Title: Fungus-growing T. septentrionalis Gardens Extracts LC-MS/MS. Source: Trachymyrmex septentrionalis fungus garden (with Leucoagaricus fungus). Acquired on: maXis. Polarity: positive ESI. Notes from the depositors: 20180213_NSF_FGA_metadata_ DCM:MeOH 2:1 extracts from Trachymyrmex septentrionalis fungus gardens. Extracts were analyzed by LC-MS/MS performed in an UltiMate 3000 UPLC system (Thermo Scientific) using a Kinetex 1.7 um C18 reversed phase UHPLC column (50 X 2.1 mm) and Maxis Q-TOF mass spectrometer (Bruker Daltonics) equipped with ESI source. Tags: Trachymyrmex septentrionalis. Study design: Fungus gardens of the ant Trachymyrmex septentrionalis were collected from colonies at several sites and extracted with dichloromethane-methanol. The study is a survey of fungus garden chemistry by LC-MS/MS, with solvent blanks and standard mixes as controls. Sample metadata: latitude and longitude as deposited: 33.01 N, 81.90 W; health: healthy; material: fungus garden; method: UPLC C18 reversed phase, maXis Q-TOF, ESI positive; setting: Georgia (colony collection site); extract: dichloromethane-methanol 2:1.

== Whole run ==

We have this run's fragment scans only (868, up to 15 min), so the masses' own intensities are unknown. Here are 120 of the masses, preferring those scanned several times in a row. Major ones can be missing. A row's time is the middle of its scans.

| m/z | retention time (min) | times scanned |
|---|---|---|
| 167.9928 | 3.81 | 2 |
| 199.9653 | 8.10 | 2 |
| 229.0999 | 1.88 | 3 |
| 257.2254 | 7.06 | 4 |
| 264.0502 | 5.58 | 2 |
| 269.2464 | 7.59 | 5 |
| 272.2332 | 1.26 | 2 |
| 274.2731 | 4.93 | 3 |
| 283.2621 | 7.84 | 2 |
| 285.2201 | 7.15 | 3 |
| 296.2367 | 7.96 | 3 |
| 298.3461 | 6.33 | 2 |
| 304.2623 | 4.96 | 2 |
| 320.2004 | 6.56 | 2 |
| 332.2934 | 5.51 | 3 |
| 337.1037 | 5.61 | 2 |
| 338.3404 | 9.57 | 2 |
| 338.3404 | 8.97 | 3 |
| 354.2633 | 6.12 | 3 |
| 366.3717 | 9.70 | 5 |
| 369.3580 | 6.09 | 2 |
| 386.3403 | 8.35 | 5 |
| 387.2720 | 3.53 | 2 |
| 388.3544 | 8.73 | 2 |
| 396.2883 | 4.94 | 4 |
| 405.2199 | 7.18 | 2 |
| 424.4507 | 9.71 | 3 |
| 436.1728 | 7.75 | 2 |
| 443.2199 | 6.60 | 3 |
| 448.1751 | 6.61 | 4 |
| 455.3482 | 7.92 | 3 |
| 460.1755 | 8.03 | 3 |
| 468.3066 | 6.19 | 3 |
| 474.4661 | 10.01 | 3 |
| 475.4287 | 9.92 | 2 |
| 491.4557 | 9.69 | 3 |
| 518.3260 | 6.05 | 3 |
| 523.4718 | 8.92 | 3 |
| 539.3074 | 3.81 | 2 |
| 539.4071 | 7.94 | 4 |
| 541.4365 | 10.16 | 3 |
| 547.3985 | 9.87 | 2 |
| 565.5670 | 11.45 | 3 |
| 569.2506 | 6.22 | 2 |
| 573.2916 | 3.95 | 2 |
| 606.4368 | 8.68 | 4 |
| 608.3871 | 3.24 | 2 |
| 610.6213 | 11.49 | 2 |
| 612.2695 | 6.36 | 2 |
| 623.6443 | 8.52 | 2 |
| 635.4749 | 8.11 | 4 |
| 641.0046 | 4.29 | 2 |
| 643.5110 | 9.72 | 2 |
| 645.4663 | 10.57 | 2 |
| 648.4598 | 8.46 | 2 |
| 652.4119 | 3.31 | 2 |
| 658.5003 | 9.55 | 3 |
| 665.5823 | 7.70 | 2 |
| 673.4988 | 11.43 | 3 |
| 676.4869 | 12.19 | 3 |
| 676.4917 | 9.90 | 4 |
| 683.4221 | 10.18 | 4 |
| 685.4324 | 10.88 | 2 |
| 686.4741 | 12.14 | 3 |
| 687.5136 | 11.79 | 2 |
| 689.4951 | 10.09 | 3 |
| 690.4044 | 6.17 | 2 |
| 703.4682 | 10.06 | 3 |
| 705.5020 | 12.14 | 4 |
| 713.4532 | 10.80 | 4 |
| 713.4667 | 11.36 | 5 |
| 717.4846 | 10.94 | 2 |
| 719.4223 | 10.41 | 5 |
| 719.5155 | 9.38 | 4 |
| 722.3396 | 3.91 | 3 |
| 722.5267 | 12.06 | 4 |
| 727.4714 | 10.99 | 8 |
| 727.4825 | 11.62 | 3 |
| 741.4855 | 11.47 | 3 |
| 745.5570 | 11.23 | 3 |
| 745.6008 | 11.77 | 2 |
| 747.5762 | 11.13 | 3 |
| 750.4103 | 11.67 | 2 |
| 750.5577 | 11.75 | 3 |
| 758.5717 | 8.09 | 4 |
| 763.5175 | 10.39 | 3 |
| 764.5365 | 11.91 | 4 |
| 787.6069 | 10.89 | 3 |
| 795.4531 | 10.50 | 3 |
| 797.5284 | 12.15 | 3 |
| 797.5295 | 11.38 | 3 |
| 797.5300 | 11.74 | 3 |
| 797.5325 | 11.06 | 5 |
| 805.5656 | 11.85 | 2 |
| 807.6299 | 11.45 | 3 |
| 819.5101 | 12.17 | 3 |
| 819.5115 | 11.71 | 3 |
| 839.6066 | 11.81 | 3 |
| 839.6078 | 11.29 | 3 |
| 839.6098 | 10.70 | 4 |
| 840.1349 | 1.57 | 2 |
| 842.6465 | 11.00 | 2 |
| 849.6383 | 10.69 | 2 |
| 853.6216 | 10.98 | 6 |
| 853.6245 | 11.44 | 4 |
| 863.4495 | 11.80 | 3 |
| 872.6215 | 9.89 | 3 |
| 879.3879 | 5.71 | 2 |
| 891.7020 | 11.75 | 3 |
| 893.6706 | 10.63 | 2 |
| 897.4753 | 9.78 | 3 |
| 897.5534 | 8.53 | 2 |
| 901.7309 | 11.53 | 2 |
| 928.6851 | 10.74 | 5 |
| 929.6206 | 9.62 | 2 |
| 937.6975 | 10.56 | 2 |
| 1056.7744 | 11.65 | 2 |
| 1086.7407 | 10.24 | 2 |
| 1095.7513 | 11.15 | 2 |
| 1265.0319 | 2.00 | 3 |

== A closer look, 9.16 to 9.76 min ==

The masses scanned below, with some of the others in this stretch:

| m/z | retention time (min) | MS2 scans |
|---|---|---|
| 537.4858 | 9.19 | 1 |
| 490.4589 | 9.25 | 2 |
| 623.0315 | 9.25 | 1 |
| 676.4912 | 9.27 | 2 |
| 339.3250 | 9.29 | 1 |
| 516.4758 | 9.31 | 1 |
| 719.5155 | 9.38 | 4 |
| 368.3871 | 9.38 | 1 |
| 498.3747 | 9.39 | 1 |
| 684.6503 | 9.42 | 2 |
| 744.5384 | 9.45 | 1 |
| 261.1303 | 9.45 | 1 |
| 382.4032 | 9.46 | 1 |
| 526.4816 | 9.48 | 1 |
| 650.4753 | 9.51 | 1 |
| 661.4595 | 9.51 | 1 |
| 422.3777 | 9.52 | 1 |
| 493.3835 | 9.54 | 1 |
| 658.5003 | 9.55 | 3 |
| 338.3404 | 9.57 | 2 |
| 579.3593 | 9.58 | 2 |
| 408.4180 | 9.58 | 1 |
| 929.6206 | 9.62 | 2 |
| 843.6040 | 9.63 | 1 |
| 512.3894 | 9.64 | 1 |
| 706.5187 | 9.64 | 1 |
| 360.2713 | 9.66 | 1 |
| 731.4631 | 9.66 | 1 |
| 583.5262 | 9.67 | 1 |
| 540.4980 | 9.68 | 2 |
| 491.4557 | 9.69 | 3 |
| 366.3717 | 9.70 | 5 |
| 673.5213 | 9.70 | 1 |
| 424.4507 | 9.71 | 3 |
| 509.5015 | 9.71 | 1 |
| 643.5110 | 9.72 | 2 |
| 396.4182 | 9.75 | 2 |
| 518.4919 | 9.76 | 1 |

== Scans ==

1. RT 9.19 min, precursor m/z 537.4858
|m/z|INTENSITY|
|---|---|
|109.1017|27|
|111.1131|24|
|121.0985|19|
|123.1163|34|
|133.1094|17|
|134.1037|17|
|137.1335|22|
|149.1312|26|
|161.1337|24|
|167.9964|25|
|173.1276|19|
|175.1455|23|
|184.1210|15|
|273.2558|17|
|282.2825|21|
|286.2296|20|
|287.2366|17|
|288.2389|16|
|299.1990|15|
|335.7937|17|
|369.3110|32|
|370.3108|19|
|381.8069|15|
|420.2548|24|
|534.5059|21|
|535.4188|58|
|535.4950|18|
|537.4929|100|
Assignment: Best ion formula, uncertain: C34H65O4+. This ion alone may not settle the call. Much of the strong signal is not assigned to this ion.

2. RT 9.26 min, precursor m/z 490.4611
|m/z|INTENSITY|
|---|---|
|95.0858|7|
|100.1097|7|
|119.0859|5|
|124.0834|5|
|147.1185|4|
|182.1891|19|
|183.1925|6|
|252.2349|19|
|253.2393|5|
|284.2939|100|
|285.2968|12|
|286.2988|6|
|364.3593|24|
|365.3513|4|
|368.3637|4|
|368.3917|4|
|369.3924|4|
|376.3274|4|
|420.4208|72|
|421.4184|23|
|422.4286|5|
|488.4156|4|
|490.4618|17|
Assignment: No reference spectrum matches. Formula candidates: C32H60NO2+, score 0.78. Assuming C32H60NO2+: fragments: 420.4208 C28H54NO+, 368.3917 C24H50NO+, 364.3593 C24H46NO+, 284.2939 C18H38NO+, 182.1891 C12H24N+, 119.0859 C9H11+, 95.0858 C7H11+.

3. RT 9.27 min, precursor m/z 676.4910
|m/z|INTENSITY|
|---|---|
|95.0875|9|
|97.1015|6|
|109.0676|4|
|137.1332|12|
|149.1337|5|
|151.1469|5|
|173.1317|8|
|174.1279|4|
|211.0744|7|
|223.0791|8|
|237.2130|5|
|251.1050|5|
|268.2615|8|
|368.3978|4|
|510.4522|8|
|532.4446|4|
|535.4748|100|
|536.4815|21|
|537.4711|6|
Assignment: PE 31:1, C36H70NO8P, [M+H]+; phosphatidylethanolamine by its class-specific fragments.
Peaks:
- 97.1015 C7H13+
- 137.1332 C10H17+
- 149.1337 C11H17+
- 173.1317 C13H17+
- 174.1279 C12H16N+
- 510.4522 C31H60NO4+
- 535.4748 C34H63O4+
- 536.4815 C30H67NO4P+

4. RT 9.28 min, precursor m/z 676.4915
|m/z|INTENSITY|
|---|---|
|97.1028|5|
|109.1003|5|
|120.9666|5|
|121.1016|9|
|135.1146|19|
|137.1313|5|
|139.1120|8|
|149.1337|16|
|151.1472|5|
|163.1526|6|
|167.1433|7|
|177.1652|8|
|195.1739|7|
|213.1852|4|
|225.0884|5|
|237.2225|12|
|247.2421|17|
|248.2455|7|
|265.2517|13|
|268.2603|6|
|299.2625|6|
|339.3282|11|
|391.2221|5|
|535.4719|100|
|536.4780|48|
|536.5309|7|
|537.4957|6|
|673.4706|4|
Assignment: Lipid: PE 31:1 (C36H70NO8P, [M+H]+).
Peaks:
- 109.1003 C8H13+
- 121.1016 C9H13+
- 139.1120 C9H15O+
- 149.1337 C11H17+
- 151.1472 C11H19+
- 167.1433 C11H19O+
- 177.1652 C13H21+
- 195.1739 C13H23O+
- 213.1852 C13H25O2+
- 225.0884 C8H18O5P+
- 237.2225 C16H29O+
- 247.2421 C18H31+
- 265.2517 C18H33O+
- 339.3282 C22H43O2+
- 391.2221 C19H36O6P+
- 535.4719 C34H63O4+

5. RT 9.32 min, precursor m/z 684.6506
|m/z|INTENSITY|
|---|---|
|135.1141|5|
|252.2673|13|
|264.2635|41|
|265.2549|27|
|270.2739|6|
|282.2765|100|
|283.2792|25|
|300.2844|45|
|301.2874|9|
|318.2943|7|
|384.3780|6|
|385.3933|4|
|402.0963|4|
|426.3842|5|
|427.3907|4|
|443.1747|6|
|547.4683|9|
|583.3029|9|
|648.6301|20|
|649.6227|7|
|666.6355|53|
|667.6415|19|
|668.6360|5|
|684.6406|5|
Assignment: Composition C42H86NO5+; not identified further. This scan alone may not settle the call.

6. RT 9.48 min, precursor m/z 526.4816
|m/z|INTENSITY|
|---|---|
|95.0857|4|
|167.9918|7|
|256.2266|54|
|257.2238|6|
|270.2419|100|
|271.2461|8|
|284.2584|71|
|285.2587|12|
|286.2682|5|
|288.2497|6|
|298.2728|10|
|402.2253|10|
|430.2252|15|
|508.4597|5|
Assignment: Composition C32H64NO4+; not identified further.
Peaks:
- 95.0857 C7H11+
- 256.2266 C15H30NO2+
- 270.2419 C16H32NO2+
- 284.2584 C17H34NO2+
- 285.2587 C21H33+
- 298.2728 C18H36NO2+

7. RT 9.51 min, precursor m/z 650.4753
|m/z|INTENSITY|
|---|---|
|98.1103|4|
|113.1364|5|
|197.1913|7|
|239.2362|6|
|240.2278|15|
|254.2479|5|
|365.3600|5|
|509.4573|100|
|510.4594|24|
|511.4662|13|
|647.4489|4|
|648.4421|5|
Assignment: PE 29:0, C34H68NO8P, [M+H]+; phosphatidylethanolamine by its class-specific fragments.
Peaks:
- 197.1913 C13H25O+
- 239.2362 C16H31O+
- 254.2479 C16H32NO+
- 509.4573 C32H61O4+

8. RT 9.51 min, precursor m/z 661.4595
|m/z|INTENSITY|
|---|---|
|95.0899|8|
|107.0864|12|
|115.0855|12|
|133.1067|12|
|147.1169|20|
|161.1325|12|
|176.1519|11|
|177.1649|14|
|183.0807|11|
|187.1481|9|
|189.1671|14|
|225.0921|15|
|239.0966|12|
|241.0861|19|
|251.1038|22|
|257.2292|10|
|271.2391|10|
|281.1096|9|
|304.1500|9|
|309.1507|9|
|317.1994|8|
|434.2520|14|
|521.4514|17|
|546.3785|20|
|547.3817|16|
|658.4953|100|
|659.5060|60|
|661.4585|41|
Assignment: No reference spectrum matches. No confident formula. Small ions: 161.1325 C12H17+, 147.1169 C11H15+, 115.0855 C5H11N2O+, 107.0864 C8H11+.

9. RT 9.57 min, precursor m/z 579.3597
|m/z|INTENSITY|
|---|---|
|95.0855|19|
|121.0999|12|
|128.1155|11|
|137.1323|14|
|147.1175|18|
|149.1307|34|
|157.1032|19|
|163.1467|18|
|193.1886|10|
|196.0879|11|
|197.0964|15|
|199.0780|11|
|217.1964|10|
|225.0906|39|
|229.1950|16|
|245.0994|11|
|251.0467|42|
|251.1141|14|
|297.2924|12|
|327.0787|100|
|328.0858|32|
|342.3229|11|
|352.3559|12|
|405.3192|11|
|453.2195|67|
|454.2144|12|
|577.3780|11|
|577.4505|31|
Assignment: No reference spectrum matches. No confident formula. Small ions: 147.1175 C11H15+, 137.1323 C10H17+, 95.0855 C7H11+.

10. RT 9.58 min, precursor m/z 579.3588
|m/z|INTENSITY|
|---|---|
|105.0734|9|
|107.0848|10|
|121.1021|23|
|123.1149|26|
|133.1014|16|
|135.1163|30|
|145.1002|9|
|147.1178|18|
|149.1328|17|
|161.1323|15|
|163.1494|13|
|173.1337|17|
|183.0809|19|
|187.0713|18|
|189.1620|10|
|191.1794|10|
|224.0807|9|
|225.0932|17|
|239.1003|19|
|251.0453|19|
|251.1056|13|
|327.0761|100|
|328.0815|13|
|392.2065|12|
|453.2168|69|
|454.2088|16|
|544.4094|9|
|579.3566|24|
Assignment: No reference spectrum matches. No confident formula. Small ions: 173.1337 C13H17+, 163.1494 C12H19+, 161.1323 C12H17+, 149.1328 C11H17+, 147.1178 C11H15+, 133.1014 C10H13+, 121.1021 C9H13+.

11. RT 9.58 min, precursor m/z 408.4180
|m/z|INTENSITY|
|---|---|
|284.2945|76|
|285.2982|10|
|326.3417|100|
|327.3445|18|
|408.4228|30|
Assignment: Ion C27H54NO+, likely [M+H]+ of C27H53NO; structure open. Likely class: Fatty Acyls.
Peaks:
- 284.2945 C18H38NO+
- 326.3417 C21H44NO+ (loss of C6H10)
- 408.4228 C27H54NO+ precursor

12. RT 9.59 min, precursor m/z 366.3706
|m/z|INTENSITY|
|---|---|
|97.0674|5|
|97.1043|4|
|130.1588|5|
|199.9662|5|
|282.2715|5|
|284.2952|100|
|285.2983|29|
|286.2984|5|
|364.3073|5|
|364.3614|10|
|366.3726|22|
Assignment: [M+H]+ of C24H47NO; a weak lead is N-cyclohexyloctadecanamide, CCCCCCCCCCCCCCCCCC(=O)NC1CCCCC1 or something close to it. This scan alone may not settle the call.
Peaks:
- 130.1588 C8H20N+
- 284.2952 C18H38NO+ (loss of C6H10)
- 366.3726 C24H48NO+ precursor

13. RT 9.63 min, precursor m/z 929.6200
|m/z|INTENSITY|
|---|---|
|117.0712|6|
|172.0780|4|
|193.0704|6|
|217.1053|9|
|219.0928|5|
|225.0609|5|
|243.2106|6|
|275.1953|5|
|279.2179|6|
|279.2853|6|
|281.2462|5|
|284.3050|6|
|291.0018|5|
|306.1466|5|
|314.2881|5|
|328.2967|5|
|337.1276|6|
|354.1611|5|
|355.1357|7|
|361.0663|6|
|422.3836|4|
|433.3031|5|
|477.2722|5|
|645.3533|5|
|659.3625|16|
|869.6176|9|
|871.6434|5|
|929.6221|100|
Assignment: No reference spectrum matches. No confident formula. Small ions: 117.0712 C9H9+.

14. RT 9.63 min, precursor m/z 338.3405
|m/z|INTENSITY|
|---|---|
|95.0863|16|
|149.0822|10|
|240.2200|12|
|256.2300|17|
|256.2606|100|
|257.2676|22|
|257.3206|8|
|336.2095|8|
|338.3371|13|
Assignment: Composition C22H44NO+; not identified further. This scan alone may not settle the call. Much of the strong signal is not assigned to this ion.

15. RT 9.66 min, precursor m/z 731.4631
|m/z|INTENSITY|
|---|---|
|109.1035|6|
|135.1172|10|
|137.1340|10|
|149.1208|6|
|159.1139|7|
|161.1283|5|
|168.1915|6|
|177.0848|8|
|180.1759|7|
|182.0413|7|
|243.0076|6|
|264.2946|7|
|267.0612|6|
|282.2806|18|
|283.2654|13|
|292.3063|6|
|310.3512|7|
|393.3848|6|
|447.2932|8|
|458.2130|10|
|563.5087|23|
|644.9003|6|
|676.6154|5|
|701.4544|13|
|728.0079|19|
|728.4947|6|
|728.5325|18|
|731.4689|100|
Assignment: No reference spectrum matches. No confident formula. Neutral losses: CH2O to 701.4544. Small ions: 135.1172 C10H15+.

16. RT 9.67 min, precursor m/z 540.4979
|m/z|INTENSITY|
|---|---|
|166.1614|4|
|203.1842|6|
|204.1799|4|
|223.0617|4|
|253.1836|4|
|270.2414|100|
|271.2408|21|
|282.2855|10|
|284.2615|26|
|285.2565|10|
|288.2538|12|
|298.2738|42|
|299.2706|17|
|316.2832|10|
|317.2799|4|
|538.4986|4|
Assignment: Composition C33H66NO4+; not identified further.
Peaks:
- 270.2414 C16H32NO2+
- 271.2408 C20H31+
- 285.2565 C21H33+
- 288.2538 C16H34NO3+
- 298.2738 C18H36NO2+
- 316.2832 C18H38NO3+

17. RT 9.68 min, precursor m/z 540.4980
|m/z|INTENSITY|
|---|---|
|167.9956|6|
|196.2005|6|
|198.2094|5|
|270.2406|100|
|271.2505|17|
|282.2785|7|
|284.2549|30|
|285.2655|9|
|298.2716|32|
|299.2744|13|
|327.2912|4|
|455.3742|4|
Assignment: Composition C33H66NO4+; not identified further. This scan alone may not settle the call.

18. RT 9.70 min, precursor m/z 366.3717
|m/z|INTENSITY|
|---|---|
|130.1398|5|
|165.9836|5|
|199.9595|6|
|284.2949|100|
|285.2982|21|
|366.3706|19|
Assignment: [M+H]+ of C24H47NO; a weak lead is N-cyclohexyloctadecanamide, CCCCCCCCCCCCCCCCCC(=O)NC1CCCCC1 or something close to it. This scan alone may not settle the call.
Peaks:
- 284.2949 C18H38NO+ (loss of C6H10)
- 366.3706 C24H48NO+ precursor

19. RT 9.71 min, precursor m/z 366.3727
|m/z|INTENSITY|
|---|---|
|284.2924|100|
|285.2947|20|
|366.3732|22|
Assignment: Composition C24H48NO+; not identified further. This scan alone may not settle the call.

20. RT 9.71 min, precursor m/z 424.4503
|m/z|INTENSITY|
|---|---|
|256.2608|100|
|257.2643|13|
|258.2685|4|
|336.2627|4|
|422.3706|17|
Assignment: Best ion formula, uncertain: C28H58NO+. This scan alone may not settle the call. Much of the strong signal is not assigned to this ion.

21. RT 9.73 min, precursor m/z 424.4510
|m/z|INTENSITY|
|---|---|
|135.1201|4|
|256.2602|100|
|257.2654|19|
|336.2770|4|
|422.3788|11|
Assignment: Best ion formula, uncertain: C28H58NO+. This scan alone may not settle the call. Much of the strong signal is not assigned to this ion.

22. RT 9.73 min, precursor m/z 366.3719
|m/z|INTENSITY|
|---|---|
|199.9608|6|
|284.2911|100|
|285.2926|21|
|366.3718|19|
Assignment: Composition C24H48NO+; not identified further. This scan alone may not settle the call. Much of the strong signal is not assigned to this ion.

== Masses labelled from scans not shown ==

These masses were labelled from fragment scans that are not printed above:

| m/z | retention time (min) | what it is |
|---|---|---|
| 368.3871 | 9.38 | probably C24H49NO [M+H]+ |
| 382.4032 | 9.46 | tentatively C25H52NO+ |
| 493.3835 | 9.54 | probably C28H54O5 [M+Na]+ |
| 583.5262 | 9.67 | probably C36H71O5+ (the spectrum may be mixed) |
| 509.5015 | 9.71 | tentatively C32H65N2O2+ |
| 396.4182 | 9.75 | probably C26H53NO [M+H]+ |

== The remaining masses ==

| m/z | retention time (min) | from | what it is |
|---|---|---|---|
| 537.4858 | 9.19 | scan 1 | tentatively C34H65O4+ (the spectrum may be mixed) |
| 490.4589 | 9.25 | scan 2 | unlabelled |
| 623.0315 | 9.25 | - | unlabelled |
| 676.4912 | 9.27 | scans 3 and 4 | PE 31:1, C36H70NO8P [M+H]+ |
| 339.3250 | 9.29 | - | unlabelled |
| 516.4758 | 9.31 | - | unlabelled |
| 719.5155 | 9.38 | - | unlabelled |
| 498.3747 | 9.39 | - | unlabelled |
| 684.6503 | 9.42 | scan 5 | probably C42H86NO5+ |
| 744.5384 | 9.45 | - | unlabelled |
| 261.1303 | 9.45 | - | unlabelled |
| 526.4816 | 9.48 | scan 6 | C32H64NO4+ |
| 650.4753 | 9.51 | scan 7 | PE 29:0, C34H68NO8P [M+H]+ |
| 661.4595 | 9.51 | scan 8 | unlabelled |
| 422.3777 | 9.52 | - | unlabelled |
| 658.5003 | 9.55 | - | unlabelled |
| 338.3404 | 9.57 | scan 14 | probably C22H44NO+ (the spectrum may be mixed) |
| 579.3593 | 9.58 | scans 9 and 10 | unlabelled |
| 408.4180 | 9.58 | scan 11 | probably C27H53NO [M+H]+ |
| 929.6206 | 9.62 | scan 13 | unlabelled |
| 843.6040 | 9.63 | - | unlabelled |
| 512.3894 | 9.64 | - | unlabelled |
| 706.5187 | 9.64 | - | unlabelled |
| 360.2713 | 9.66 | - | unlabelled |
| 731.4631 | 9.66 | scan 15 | unlabelled |
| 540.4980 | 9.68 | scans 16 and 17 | C33H66NO4+ |
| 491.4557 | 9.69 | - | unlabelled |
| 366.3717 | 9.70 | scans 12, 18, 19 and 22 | tentatively N-cyclohexyloctadecanamide or an isomer, C24H47NO [M+H]+, usually a lab contaminant |
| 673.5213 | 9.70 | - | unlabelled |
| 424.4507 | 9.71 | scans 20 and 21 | tentatively C28H58NO+ (the spectrum may be mixed) |
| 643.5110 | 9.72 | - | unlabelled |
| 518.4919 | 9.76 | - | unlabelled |